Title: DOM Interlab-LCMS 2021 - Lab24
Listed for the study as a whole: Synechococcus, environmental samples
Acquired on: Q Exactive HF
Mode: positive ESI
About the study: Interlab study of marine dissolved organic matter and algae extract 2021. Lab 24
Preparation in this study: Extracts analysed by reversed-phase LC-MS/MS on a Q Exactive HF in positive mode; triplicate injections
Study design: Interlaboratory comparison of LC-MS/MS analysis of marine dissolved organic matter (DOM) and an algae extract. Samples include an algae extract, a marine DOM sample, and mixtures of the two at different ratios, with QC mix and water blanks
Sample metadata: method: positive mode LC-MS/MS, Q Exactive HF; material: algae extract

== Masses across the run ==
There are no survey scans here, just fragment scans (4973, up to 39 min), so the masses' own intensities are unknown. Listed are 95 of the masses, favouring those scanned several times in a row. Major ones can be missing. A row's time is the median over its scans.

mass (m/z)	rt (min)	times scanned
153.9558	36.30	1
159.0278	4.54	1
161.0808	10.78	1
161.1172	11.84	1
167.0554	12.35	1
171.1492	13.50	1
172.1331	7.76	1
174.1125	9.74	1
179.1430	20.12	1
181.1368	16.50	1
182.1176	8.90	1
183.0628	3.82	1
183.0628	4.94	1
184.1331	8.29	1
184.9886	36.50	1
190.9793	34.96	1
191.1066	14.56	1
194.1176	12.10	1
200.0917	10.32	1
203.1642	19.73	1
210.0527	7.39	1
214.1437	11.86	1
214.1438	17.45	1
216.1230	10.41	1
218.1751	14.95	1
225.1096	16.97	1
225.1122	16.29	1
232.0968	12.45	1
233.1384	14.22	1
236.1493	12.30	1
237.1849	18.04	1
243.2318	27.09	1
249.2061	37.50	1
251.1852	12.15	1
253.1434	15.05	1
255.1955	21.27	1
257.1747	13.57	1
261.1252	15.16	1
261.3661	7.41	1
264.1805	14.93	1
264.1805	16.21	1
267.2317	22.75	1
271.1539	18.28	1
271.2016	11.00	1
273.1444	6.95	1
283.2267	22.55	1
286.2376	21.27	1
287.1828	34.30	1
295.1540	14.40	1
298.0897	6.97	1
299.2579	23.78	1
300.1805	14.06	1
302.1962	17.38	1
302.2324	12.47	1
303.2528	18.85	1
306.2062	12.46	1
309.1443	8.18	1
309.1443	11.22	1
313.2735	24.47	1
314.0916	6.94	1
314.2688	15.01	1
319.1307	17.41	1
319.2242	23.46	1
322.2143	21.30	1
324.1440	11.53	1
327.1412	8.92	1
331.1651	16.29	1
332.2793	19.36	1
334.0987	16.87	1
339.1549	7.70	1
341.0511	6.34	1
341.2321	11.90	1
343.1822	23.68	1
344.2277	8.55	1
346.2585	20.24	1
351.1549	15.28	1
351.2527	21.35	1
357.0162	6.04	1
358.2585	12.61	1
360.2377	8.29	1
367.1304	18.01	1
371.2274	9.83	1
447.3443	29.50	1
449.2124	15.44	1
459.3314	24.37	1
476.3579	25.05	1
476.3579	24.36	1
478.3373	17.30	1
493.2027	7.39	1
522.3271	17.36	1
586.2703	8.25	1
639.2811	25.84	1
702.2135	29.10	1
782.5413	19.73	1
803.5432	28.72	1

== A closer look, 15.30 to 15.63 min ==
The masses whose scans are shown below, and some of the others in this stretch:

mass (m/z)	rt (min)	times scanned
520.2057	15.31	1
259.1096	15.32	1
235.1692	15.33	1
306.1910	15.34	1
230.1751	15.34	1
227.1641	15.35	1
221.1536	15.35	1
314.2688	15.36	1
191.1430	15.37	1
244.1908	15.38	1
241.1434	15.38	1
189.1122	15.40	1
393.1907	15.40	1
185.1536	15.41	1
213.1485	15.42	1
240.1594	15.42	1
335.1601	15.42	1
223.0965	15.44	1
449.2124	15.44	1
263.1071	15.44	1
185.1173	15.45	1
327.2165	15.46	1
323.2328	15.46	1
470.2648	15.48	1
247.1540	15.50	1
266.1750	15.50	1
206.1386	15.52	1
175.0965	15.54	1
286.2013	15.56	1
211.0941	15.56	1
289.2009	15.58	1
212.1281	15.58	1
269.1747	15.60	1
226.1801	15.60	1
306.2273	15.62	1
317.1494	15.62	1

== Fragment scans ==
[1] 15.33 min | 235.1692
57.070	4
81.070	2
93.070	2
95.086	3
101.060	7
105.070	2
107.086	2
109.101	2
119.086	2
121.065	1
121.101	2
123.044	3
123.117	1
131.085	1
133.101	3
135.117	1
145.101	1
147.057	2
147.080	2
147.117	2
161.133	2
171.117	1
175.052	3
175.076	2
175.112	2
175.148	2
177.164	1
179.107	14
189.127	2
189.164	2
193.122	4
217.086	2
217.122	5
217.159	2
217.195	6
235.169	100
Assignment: Likely formula C15H22O2 ([M+H]+, ion C15H23O2+). Estimated probability 0.89.
Annotated peaks:
  m/z 235.169 C15H23O2+ (precursor)
  m/z 217.159 C15H21O+ loss of H2O
  m/z 193.122 C12H17O2+ loss of C3H6
  m/z 189.164 C14H21+ loss of CH2O2
  m/z 189.127 C13H17O+ loss of C2H6O
  m/z 179.107 C11H15O2+ loss of C4H8
  m/z 177.164 C13H21+ loss of C2H2O2
  m/z 175.148 C13H19+ loss of C2H4O2
  m/z 175.112 C12H15O+ loss of C3H8O
  m/z 171.117 C13H15+
  m/z 161.133 C12H17+ loss of C3H6O2
  m/z 147.117 C11H15+ loss of C4H8O2
  m/z 147.080 C10H11O+ loss of C5H12O
  m/z 145.101 C11H13+ loss of C4H10O2
  m/z 135.117 C10H15+
  m/z 133.101 C10H13+
  m/z 131.085 C10H11+
  m/z 123.117 C9H15+
  m/z 123.044 C7H7O2+
  m/z 121.065 C8H9O+
  m/z 119.086 C9H11+
  m/z 109.101 C8H13+
  m/z 107.086 C8H11+
  m/z 105.070 C8H9+
  m/z 101.060 C5H9O2+
  m/z 95.086 C7H11+
  m/z 93.070 C7H9+
  m/z 81.070 C6H9+
  m/z 57.070 C4H9+

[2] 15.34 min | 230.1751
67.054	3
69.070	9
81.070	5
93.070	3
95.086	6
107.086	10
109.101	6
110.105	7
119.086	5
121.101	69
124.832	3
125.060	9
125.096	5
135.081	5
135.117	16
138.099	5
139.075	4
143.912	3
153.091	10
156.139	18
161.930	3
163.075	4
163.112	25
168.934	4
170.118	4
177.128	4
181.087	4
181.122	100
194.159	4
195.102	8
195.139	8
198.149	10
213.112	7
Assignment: Likely formula C12H20O3 ([M+NH4]+, ion C12H24NO3+). Estimated probability 0.99.
Annotated peaks:
  m/z 198.149 C11H20NO2+ loss of CH4O
  m/z 195.139 C12H19O2+ loss of H2O + NH3
  m/z 181.122 C11H17O2+
  m/z 170.118 C9H16NO2+ loss of C3H8O
  m/z 163.112 C11H15O+
  m/z 156.139 C9H18NO+ loss of C3H6O2
  m/z 153.091 C9H13O2+
  m/z 135.117 C10H15+
  m/z 135.081 C9H11O+
  m/z 125.096 C8H13O+
  m/z 125.060 C7H9O2+
  m/z 119.086 C9H11+
  m/z 109.101 C8H13+
  m/z 107.086 C8H11+
  m/z 95.086 C7H11+
  m/z 81.070 C6H9+
  m/z 69.070 C5H9+

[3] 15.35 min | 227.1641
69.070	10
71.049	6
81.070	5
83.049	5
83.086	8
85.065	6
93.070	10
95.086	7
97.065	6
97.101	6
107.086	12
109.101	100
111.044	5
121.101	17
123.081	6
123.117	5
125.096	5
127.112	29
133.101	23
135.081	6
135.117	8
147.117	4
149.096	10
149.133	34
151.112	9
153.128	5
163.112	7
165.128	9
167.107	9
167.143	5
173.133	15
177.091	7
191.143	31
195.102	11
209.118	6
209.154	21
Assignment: Likely formula C13H22O3 ([M+H]+, ion C13H23O3+). Estimated probability 0.89.
Annotated peaks:
  m/z 209.154 C13H21O2+ loss of H2O
  m/z 191.143 C13H19O+ loss of 2 H2O
  m/z 173.133 C13H17+ loss of 3 H2O
  m/z 167.143 C11H19O+ loss of C2H4O2
  m/z 167.107 C10H15O2+ loss of C3H8O
  m/z 165.128 C11H17O+ loss of C2H6O2
  m/z 163.112 C11H15O+
  m/z 153.128 C10H17O+ loss of C3H6O2
  m/z 151.112 C10H15O+ loss of C3H8O2
  m/z 149.133 C11H17+ loss of C2H6O3
  m/z 149.096 C10H13O+
  m/z 147.117 C11H15+
  m/z 135.117 C10H15+ loss of C3H8O3
  m/z 133.101 C10H13+
  m/z 127.112 C8H15O+
  m/z 125.096 C8H13O+
  m/z 123.117 C9H15+
  m/z 123.081 C8H11O+
  m/z 111.044 C6H7O2+
  m/z 109.101 C8H13+
  m/z 107.086 C8H11+
  m/z 97.101 C7H13+
  m/z 97.065 C6H9O+
  m/z 95.086 C7H11+
  m/z 93.070 C7H9+
  m/z 85.065 C5H9O+
  m/z 83.086 C6H11+
  m/z 83.049 C5H7O+
  m/z 81.070 C6H9+
  m/z 71.049 C4H7O+
  m/z 69.070 C5H9+

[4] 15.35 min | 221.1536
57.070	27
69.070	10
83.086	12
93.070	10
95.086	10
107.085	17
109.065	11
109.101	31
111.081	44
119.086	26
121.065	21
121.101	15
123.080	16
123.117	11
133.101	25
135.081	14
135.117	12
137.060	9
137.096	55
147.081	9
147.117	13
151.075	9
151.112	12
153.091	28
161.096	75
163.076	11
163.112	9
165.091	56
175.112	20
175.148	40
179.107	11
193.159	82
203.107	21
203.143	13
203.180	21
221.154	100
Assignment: Ion formula C14H21O2+; adduct and structure open. Estimated probability 1.00.
Annotated peaks:
  m/z 221.154 C14H21O2+ (precursor)
  m/z 203.143 C14H19O+ loss of H2O
  m/z 193.159 C13H21O+ loss of CO
  m/z 179.107 C11H15O2+ loss of C3H6
  m/z 175.148 C13H19+ loss of CH2O2
  m/z 175.112 C12H15O+ loss of C2H6O
  m/z 165.091 C10H13O2+ loss of C4H8
  m/z 163.112 C11H15O+ loss of C3H6O
  m/z 163.076 C10H11O2+ loss of C4H10
  m/z 161.096 C11H13O+ loss of C3H8O
  m/z 153.091 C9H13O2+ loss of C5H8
  m/z 151.112 C10H15O+ loss of C4H6O
  m/z 151.075 C9H11O2+ loss of C5H10
  m/z 147.117 C11H15+ loss of C3H6O2
  m/z 147.081 C10H11O+ loss of C4H10O
  m/z 137.096 C9H13O+ loss of C5H8O
  m/z 137.060 C8H9O2+ loss of C6H12
  m/z 135.117 C10H15+ loss of C4H6O2
  m/z 135.081 C9H11O+ loss of C5H10O
  m/z 133.101 C10H13+ loss of C4H8O2
  m/z 123.117 C9H15+ loss of C5H6O2
  m/z 123.080 C8H11O+ loss of C6H10O
  m/z 121.065 C8H9O+
  m/z 119.086 C9H11+
  m/z 111.081 C7H11O+
  m/z 109.101 C8H13+
  m/z 109.065 C7H9O+
  m/z 107.085 C8H11+
  m/z 95.086 C7H11+
  m/z 93.070 C7H9+
  m/z 83.086 C6H11+
  m/z 69.070 C5H9+
  m/z 57.070 C4H9+

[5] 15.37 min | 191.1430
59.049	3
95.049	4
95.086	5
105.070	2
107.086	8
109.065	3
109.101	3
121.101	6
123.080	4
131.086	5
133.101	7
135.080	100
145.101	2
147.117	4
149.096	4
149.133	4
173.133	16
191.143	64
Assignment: Ion formula C13H19O+; adduct and structure open. Estimated probability 1.00.
Annotated peaks:
  m/z 191.143 C13H19O+ (precursor)
  m/z 173.133 C13H17+ loss of H2O
  m/z 147.117 C11H15+ loss of C2H4O
  m/z 135.080 C9H11O+ loss of C4H8
  m/z 133.101 C10H13+ loss of C3H6O
  m/z 131.086 C10H11+ loss of C3H8O
  m/z 107.086 C8H11+ loss of C5H8O
  m/z 95.086 C7H11+ loss of C6H8O
  m/z 95.049 C6H7O+ loss of C7H12

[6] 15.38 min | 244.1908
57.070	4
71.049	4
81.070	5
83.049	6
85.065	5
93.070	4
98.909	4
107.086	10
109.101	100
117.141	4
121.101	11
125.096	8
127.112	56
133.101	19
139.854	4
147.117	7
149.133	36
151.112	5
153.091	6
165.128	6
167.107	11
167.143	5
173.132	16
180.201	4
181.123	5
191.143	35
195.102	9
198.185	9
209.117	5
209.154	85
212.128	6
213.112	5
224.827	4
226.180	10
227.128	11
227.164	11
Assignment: Likely formula C13H22O3 ([M+NH4]+, ion C13H26NO3+). Estimated probability 0.95.
Annotated peaks:
  m/z 227.164 C13H23O3+ loss of NH3
  m/z 226.180 C13H24NO2+ loss of H2O
  m/z 209.154 C13H21O2+ loss of H2O + NH3
  m/z 198.185 C12H24NO+ loss of CH2O2
  m/z 191.143 C13H19O+ loss of 2 H2O + NH3
  m/z 181.123 C11H17O2+
  m/z 173.132 C13H17+
  m/z 167.143 C11H19O+ loss of C2H7NO2
  m/z 167.107 C10H15O2+
  m/z 165.128 C11H17O+
  m/z 151.112 C10H15O+
  m/z 149.133 C11H17+
  m/z 147.117 C11H15+
  m/z 133.101 C10H13+
  m/z 127.112 C8H15O+
  m/z 125.096 C8H13O+
  m/z 109.101 C8H13+
  m/z 107.086 C8H11+
  m/z 93.070 C7H9+
  m/z 85.065 C5H9O+
  m/z 83.049 C5H7O+
  m/z 81.070 C6H9+
  m/z 71.049 C4H7O+
  m/z 57.070 C4H9+

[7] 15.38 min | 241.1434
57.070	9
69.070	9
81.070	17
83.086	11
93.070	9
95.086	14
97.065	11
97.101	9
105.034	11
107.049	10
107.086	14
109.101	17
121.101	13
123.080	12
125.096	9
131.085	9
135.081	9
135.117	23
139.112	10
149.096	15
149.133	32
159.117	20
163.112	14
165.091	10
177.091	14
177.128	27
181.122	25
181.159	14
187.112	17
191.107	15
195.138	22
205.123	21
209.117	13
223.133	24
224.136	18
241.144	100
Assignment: Likely formula C13H20O4 ([M+H]+, ion C13H21O4+). Estimated probability 0.89.
Annotated peaks:
  m/z 241.144 C13H21O4+ (precursor)
  m/z 223.133 C13H19O3+ loss of H2O
  m/z 209.117 C12H17O3+ loss of CH4O
  m/z 205.123 C13H17O2+ loss of 2 H2O
  m/z 195.138 C12H19O2+ loss of CH2O2
  m/z 191.107 C12H15O2+
  m/z 187.112 C13H15O+ loss of 3 H2O
  m/z 181.122 C11H17O2+ loss of C2H4O2
  m/z 177.128 C12H17O+ loss of CH2O2 + H2O
  m/z 177.091 C11H13O2+
  m/z 165.091 C10H13O2+ loss of C3H8O2
  m/z 163.112 C11H15O+ loss of C2H6O3
  m/z 159.117 C12H15+
  m/z 149.133 C11H17+ loss of C2H4O4
  m/z 149.096 C10H13O+ loss of C3H8O3
  m/z 139.112 C9H15O+
  m/z 135.117 C10H15+
  m/z 135.081 C9H11O+
  m/z 131.085 C10H11+
  m/z 125.096 C8H13O+
  m/z 123.080 C8H11O+
  m/z 109.101 C8H13+
  m/z 107.086 C8H11+
  m/z 107.049 C7H7O+
  m/z 105.034 C7H5O+
  m/z 97.101 C7H13+
  m/z 97.065 C6H9O+
  m/z 95.086 C7H11+
  m/z 93.070 C7H9+
  m/z 83.086 C6H11+
  m/z 81.070 C6H9+
  m/z 69.070 C5H9+
  m/z 57.070 C4H9+

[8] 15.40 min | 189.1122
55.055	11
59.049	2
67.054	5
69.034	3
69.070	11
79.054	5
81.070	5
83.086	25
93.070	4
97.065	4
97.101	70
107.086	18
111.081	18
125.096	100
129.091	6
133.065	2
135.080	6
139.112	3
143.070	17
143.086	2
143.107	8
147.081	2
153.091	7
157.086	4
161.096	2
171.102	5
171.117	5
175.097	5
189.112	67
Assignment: Ion formula C9H17O4+; adduct and structure open. Estimated probability 1.00. Class: Fatty Acyls.
Annotated peaks:
  m/z 189.112 C9H17O4+ (precursor)
  m/z 175.097 C8H15O4+ loss of CH2
  m/z 171.102 C9H15O3+ loss of H2O
  m/z 157.086 C8H13O3+ loss of CH4O
  m/z 153.091 C9H13O2+ loss of 2 H2O
  m/z 143.107 C8H15O2+ loss of CH2O2
  m/z 143.070 C7H11O3+ loss of C2H6O
  m/z 135.080 C9H11O+ loss of 3 H2O
  m/z 129.091 C7H13O2+ loss of C2H4O2
  m/z 125.096 C8H13O+ loss of CH2O2 + H2O
  m/z 111.081 C7H11O+ loss of C2H6O3
  m/z 107.086 C8H11+
  m/z 97.101 C7H13+ loss of C2H4O4
  m/z 97.065 C6H9O+ loss of C3H8O3
  m/z 83.086 C6H11+
  m/z 81.070 C6H9+
  m/z 79.054 C6H7+
  m/z 69.070 C5H9+
  m/z 67.054 C5H7+
  m/z 55.055 C4H7+

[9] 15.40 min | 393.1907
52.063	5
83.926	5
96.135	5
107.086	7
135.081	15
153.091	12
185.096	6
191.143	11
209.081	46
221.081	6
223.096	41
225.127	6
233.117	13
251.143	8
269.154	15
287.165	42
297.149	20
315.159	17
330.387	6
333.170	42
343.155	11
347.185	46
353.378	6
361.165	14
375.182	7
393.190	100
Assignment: Likely formula C21H28O7 ([M+H]+, ion C21H29O7+). Estimated probability 0.83.
Annotated peaks:
  m/z 393.190 C21H29O7+ (precursor)
  m/z 361.165 C20H25O6+ loss of CH4O
  m/z 347.185 C20H27O5+ loss of CH2O2
  m/z 343.155 C20H23O5+
  m/z 333.170 C19H25O5+ loss of C2H4O2
  m/z 315.159 C19H23O4+ loss of C2H6O3
  m/z 297.149 C19H21O3+
  m/z 287.165 C18H23O3+
  m/z 269.154 C18H21O2+
  m/z 251.143 C18H19O+
  m/z 233.117 C14H17O3+
  m/z 225.127 C16H17O+
  m/z 223.096 C12H15O4+
  m/z 221.081 C12H13O4+
  m/z 209.081 C11H13O4+
  m/z 191.143 C13H19O+
  m/z 185.096 C13H13O+
  m/z 153.091 C9H13O2+
  m/z 135.081 C9H11O+
  m/z 107.086 C8H11+

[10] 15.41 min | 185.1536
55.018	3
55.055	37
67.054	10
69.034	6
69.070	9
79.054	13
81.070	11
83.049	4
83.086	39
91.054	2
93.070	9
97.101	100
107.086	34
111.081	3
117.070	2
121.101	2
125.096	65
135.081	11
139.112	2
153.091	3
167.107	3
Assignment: Likely formula C11H20O2 ([M+H]+, ion C11H21O2+). Estimated probability 0.80.
Annotated peaks:
  m/z 125.096 C8H13O+ loss of C3H8O
  m/z 107.086 C8H11+
  m/z 97.101 C7H13+ loss of C4H8O2
  m/z 93.070 C7H9+
  m/z 83.086 C6H11+
  m/z 81.070 C6H9+
  m/z 79.054 C6H7+
  m/z 69.070 C5H9+
  m/z 69.034 C4H5O+
  m/z 67.054 C5H7+
  m/z 55.055 C4H7+

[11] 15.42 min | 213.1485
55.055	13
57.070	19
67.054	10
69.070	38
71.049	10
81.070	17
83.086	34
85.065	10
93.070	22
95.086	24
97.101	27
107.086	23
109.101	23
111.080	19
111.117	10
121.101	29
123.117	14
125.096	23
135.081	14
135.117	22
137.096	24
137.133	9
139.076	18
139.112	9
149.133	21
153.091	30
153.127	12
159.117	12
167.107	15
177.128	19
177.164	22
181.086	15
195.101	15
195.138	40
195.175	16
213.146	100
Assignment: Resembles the [M+H]+ spectrum of 5-Dodecanolide (CCCCCCCC1CCCC(=O)O1, m/z 199.1693); the precursor differs by +O -H2. So [M+H]+ of C12H20O3. Treat the relationship as a lead only.
Annotated peaks:
  m/z 213.146 C12H21O3+ (precursor)
  m/z 195.138 C12H19O2+ loss of H2O
  m/z 177.128 C12H17O+ loss of 2 H2O
  m/z 167.107 C10H15O2+ loss of C2H6O
  m/z 153.127 C10H17O+ loss of C2H4O2
  m/z 153.091 C9H13O2+ loss of C3H8O
  m/z 139.112 C9H15O+ loss of C3H6O2
  m/z 139.076 C8H11O2+ loss of C4H10O
  m/z 137.096 C9H13O+ loss of C3H8O2
  m/z 135.117 C10H15+ loss of C2H6O3
  m/z 135.081 C9H11O+
  m/z 125.096 C8H13O+ loss of C4H8O2
  m/z 123.117 C9H15+ loss of C3H6O3
  m/z 111.117 C8H15+
  m/z 111.080 C7H11O+
  m/z 109.101 C8H13+
  m/z 107.086 C8H11+
  m/z 97.101 C7H13+
  m/z 95.086 C7H11+
  m/z 93.070 C7H9+
  m/z 85.065 C5H9O+
  m/z 83.086 C6H11+
  m/z 81.070 C6H9+
  m/z 71.049 C4H7O+
  m/z 69.070 C5H9+
  m/z 67.054 C5H7+
  m/z 57.070 C4H9+
  m/z 55.055 C4H7+

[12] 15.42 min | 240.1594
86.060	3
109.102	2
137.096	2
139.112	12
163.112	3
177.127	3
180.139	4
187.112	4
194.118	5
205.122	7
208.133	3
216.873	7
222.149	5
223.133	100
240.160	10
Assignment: Ion formula C13H22NO3+; adduct and structure open. Estimated probability 0.99.
Annotated peaks:
  m/z 240.160 C13H22NO3+ (precursor)
  m/z 223.133 C13H19O3+ loss of NH3
  m/z 222.149 C13H20NO2+ loss of H2O
  m/z 205.122 C13H17O2+ loss of H2O + NH3
  m/z 194.118 C11H16NO2+ loss of C2H6O
  m/z 180.139 C11H18NO+ loss of C2H4O2
  m/z 139.112 C9H15O+

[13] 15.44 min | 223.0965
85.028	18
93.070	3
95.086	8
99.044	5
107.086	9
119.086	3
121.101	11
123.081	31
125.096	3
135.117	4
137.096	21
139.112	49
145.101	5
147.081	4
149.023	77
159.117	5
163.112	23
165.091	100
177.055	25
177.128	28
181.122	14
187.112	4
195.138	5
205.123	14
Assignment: Likely formula C12H14O4 ([M+H]+, ion C12H15O4+). Estimated probability 0.98.
Annotated peaks:
  m/z 177.055 C10H9O3+ loss of C2H6O
  m/z 165.091 C10H13O2+ loss of C2H2O2
  m/z 149.023 C8H5O3+ loss of C4H10O
  m/z 145.101 C11H13+ loss of CH2O4
  m/z 139.112 C9H15O+ loss of C3O3
  m/z 137.096 C9H13O+ loss of C3H2O3
  m/z 123.081 C8H11O+
  m/z 107.086 C8H11+
  m/z 99.044 C5H7O2+
  m/z 95.086 C7H11+
  m/z 85.028 C4H5O2+
Possible structures for C12H14O4 [M+H]+ (probability):
  Diethyl phthalate, CCOC(=O)c1ccccc1C(=O)OCC 0.14
  something else 0.86

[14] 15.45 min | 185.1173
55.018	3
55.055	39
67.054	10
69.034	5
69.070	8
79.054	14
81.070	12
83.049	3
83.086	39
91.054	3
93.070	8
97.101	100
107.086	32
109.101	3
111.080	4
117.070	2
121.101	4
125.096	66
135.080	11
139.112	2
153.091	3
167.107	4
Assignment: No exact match. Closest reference: Azelaic acid, O=C(O)CCCCCCCC(=O)O ([M+H-H2O]+ 171.1016), shifted by +14.0157 (+CH2). That gives C10H17O3+. Probably one more CH2 (methylated form or homolog); the site is not known. The formula is firmer than the structure.
Annotated peaks:
  m/z 139.112 C9H15O+ loss of CH2O2
  m/z 135.080 C9H11O+
  m/z 125.096 C8H13O+ loss of C2H4O2
  m/z 111.080 C7H11O+ loss of C3H6O2
  m/z 109.101 C8H13+ loss of C2H4O3
  m/z 107.086 C8H11+ loss of C2H6O3
  m/z 97.101 C7H13+ loss of C3H4O3
  m/z 93.070 C7H9+ loss of C3H8O3
  m/z 91.054 C7H7+
  m/z 83.086 C6H11+
  m/z 83.049 C5H7O+
  m/z 81.070 C6H9+
  m/z 79.054 C6H7+
  m/z 69.070 C5H9+
  m/z 69.034 C4H5O+
  m/z 67.054 C5H7+
  m/z 55.055 C4H7+
  m/z 55.018 C3H3O+

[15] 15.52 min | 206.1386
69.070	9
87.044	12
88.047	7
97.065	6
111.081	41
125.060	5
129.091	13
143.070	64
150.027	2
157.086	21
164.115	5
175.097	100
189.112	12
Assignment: Likely formula C9H16O4 ([M+NH4]+, ion C9H20NO4+). Estimated probability 0.95.
Annotated peaks:
  m/z 189.112 C9H17O4+ loss of NH3
  m/z 175.097 C8H15O4+ loss of CH5N
  m/z 157.086 C8H13O3+
  m/z 143.070 C7H11O3+
  m/z 129.091 C7H13O2+ loss of C2H7NO2
  m/z 125.060 C7H9O2+
  m/z 111.081 C7H11O+
  m/z 97.065 C6H9O+
  m/z 87.044 C4H7O2+
  m/z 69.070 C5H9+
Possible structures for C9H16O4 [M+NH4]+ (probability):
  Dimethyl pimelate, COC(=O)CCCCCC(=O)OC 0.07
  Azelaic acid, O=C(O)CCCCCCCC(=O)O 0.04
  dimethyl 2-butylpropanedioate, CCCCC(C(=O)OC)C(=O)OC 0.03
  something else 0.86

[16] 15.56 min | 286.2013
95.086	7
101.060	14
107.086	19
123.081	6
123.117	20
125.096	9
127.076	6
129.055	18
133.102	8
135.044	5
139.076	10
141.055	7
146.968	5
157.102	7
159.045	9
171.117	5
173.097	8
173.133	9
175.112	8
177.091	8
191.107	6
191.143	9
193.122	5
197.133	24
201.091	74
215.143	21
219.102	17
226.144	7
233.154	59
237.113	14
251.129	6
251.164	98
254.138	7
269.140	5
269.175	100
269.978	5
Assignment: Likely formula C15H24O4 ([M+NH4]+, ion C15H28NO4+). Estimated probability 0.92.
Annotated peaks:
  m/z 269.175 C15H25O4+ loss of NH3
  m/z 251.164 C15H23O3+ loss of H2O + NH3
  m/z 233.154 C15H21O2+ loss of 2 H2O + NH3
  m/z 226.144 C12H20NO3+ loss of C3H8O
  m/z 215.143 C15H19O+
  m/z 197.133 C15H17+
  m/z 193.122 C12H17O2+
  m/z 191.143 C13H19O+
  m/z 191.107 C12H15O2+
  m/z 175.112 C12H15O+
  m/z 173.133 C13H17+
  m/z 173.097 C12H13O+
  m/z 171.117 C13H15+
  m/z 157.102 C12H13+
  m/z 141.055 C7H9O3+
  m/z 139.076 C8H11O2+
  m/z 135.044 C8H7O2+
  m/z 133.102 C10H13+
  m/z 129.055 C6H9O3+
  m/z 127.076 C7H11O2+
  m/z 125.096 C8H13O+
  m/z 123.117 C9H15+
  m/z 123.081 C8H11O+
  m/z 107.086 C8H11+
  m/z 101.060 C5H9O2+
  m/z 95.086 C7H11+

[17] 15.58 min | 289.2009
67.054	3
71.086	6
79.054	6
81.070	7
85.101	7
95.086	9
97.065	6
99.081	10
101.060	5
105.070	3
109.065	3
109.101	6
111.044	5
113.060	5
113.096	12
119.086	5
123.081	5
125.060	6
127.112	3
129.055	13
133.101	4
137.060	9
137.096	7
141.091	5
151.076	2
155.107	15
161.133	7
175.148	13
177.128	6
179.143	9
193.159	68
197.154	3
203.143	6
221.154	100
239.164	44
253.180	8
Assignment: Likely formula C15H28O5 ([M+H]+, ion C15H29O5+). Estimated probability 0.99.
Annotated peaks:
  m/z 253.180 C15H25O3+ loss of 2 H2O
  m/z 239.164 C14H23O3+
  m/z 221.154 C14H21O2+
  m/z 203.143 C14H19O+
  m/z 193.159 C13H21O+
  m/z 179.143 C12H19O+
  m/z 177.128 C12H17O+
  m/z 175.148 C13H19+
  m/z 161.133 C12H17+
  m/z 155.107 C9H15O2+
  m/z 141.091 C8H13O2+
  m/z 137.096 C9H13O+
  m/z 137.060 C8H9O2+
  m/z 133.101 C10H13+
  m/z 129.055 C6H9O3+
  m/z 125.060 C7H9O2+
  m/z 123.081 C8H11O+
  m/z 119.086 C9H11+
  m/z 113.096 C7H13O+
  m/z 113.060 C6H9O2+
  m/z 111.044 C6H7O2+
  m/z 109.101 C8H13+
  m/z 101.060 C5H9O2+
  m/z 99.081 C6H11O+
  m/z 97.065 C6H9O+
  m/z 95.086 C7H11+
  m/z 85.101 C6H13+
  m/z 81.070 C6H9+
  m/z 79.054 C6H7+
  m/z 71.086 C5H11+

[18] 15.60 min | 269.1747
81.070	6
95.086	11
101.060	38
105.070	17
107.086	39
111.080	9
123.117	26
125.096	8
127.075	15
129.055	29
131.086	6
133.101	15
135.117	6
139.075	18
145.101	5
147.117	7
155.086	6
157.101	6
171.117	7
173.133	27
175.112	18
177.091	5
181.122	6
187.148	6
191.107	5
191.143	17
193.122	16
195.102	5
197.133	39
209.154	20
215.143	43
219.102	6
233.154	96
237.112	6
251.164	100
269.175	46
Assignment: Appears at about the same time as scan 16, and the two masses fit one molecule, C15H24O4, as [M+NH4]+ there and [M+H]+ here. That would make the ion C15H25O4+.
Annotated peaks:
  m/z 269.175 C15H25O4+ (precursor)
  m/z 251.164 C15H23O3+ loss of H2O
  m/z 233.154 C15H21O2+ loss of 2 H2O
  m/z 215.143 C15H19O+ loss of 3 H2O
  m/z 209.154 C13H21O2+ loss of C2H4O2
  m/z 197.133 C15H17+
  m/z 195.102 C11H15O3+ loss of C4H10O
  m/z 193.122 C12H17O2+ loss of C3H8O2
  m/z 191.143 C13H19O+ loss of C2H6O3
  m/z 191.107 C12H15O2+
  m/z 187.148 C14H19+
  m/z 181.122 C11H17O2+ loss of C4H8O2
  m/z 175.112 C12H15O+
  m/z 173.133 C13H17+
  m/z 171.117 C13H15+
  m/z 157.101 C12H13+
  m/z 155.086 C12H11+
  m/z 147.117 C11H15+
  m/z 145.101 C11H13+
  m/z 139.075 C8H11O2+
  m/z 135.117 C10H15+
  m/z 133.101 C10H13+
  m/z 131.086 C10H11+
  m/z 129.055 C6H9O3+
  m/z 127.075 C7H11O2+
  m/z 125.096 C8H13O+
  m/z 123.117 C9H15+
  m/z 111.080 C7H11O+
  m/z 107.086 C8H11+
  m/z 105.070 C8H9+
  m/z 101.060 C5H9O2+
  m/z 95.086 C7H11+
  m/z 81.070 C6H9+

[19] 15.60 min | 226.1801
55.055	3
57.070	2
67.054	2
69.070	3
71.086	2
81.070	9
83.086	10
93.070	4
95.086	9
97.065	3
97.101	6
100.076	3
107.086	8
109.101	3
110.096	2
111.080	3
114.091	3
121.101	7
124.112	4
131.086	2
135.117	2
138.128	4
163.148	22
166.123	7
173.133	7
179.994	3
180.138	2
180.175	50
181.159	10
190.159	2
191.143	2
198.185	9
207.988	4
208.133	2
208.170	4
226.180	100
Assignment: Ion formula C13H24NO2+; adduct and structure open. Estimated probability 1.00.
Annotated peaks:
  m/z 226.180 C13H24NO2+ (precursor)
  m/z 208.170 C13H22NO+ loss of H2O
  m/z 198.185 C12H24NO+ loss of CO
  m/z 191.143 C13H19O+ loss of H2O + NH3
  m/z 190.159 C13H20N+ loss of 2 H2O
  m/z 181.159 C12H21O+ loss of CH3NO
  m/z 180.175 C12H22N+ loss of CH2O2
  m/z 180.138 C11H18NO+ loss of C2H6O
  m/z 173.133 C13H17+ loss of 2 H2O + NH3
  m/z 166.123 C10H16NO+ loss of C3H8O
  m/z 163.148 C12H19+ loss of CH5NO2
  m/z 138.128 C9H16N+ loss of C4H8O2
  m/z 135.117 C10H15+ loss of C3H9NO2
  m/z 131.086 C10H11+
  m/z 124.112 C8H14N+
  m/z 114.091 C6H12NO+
  m/z 111.080 C7H11O+
  m/z 110.096 C7H12N+
  m/z 109.101 C8H13+
  m/z 107.086 C8H11+
  m/z 100.076 C5H10NO+
  m/z 97.101 C7H13+
  m/z 97.065 C6H9O+
  m/z 95.086 C7H11+
  m/z 93.070 C7H9+
  m/z 83.086 C6H11+
  m/z 81.070 C6H9+
  m/z 69.070 C5H9+
  m/z 67.054 C5H7+
  m/z 57.070 C4H9+
  m/z 55.055 C4H7+

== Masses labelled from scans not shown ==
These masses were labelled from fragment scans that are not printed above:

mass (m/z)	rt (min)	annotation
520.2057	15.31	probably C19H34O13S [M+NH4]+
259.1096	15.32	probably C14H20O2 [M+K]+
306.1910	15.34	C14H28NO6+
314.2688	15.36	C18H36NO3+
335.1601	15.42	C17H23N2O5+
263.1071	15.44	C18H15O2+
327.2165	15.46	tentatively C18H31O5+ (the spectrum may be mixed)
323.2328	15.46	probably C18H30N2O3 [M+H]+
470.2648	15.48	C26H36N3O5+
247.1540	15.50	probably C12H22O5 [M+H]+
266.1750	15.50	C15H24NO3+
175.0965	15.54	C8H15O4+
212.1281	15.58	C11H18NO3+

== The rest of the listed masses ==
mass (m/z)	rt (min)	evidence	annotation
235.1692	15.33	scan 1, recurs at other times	probably C15H22O2 [M+H]+ (perhaps background, or a peak's tail)
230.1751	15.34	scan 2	probably C12H20O3 [M+NH4]+
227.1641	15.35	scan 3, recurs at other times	probably C13H22O3 [M+H]+ (perhaps background, or a peak's tail)
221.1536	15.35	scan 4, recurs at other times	C14H21O2+ (perhaps background, or a peak's tail)
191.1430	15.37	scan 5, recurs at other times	C13H19O+ (perhaps background, or a peak's tail)
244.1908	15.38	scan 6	probably C13H22O3 [M+NH4]+
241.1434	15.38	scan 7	probably C13H20O4 [M+H]+
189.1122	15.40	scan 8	C9H17O4+
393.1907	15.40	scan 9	probably C21H28O7 [M+H]+
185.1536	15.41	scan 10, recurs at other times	probably C11H20O2 [M+H]+ (perhaps background, or a peak's tail)
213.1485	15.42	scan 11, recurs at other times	probably C12H20O3 [M+H]+ (perhaps background, or a peak's tail)
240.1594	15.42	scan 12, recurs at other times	C13H22NO3+ (perhaps background, or a peak's tail)
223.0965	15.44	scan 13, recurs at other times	probably C12H14O4 [M+H]+ (perhaps background, or a peak's tail)
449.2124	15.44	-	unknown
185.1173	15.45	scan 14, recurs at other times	C10H17O3+ (perhaps background, or a peak's tail)
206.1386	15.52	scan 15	probably C9H16O4 [M+NH4]+
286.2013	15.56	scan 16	probably C15H24O4 [M+NH4]+
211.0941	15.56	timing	probably [M+Na]+ of the molecule that gives 206.1386 (C9H16O4)
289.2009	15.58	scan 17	probably C15H28O5 [M+H]+
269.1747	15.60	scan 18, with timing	probably [M+H]+ of the molecule that gives 286.2013 (C15H24O4)
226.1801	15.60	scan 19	C13H24NO2+
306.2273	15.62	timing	probably [M+NH4]+ of the molecule that gives 289.2009 (C15H28O5)
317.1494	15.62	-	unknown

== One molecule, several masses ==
- At 15.52 min, 2 masses probably come from one molecule, C9H16O4: 206.1386 [M+NH4]+ and 211.0941 [M+Na]+.
- At 15.56 min, 2 masses probably come from one molecule, C15H24O4: 286.2013 [M+NH4]+ and 269.1747 [M+H]+.
- At 15.58 min, 2 masses probably come from one molecule, C15H28O5: 289.2009 [M+H]+ and 306.2273 [M+NH4]+.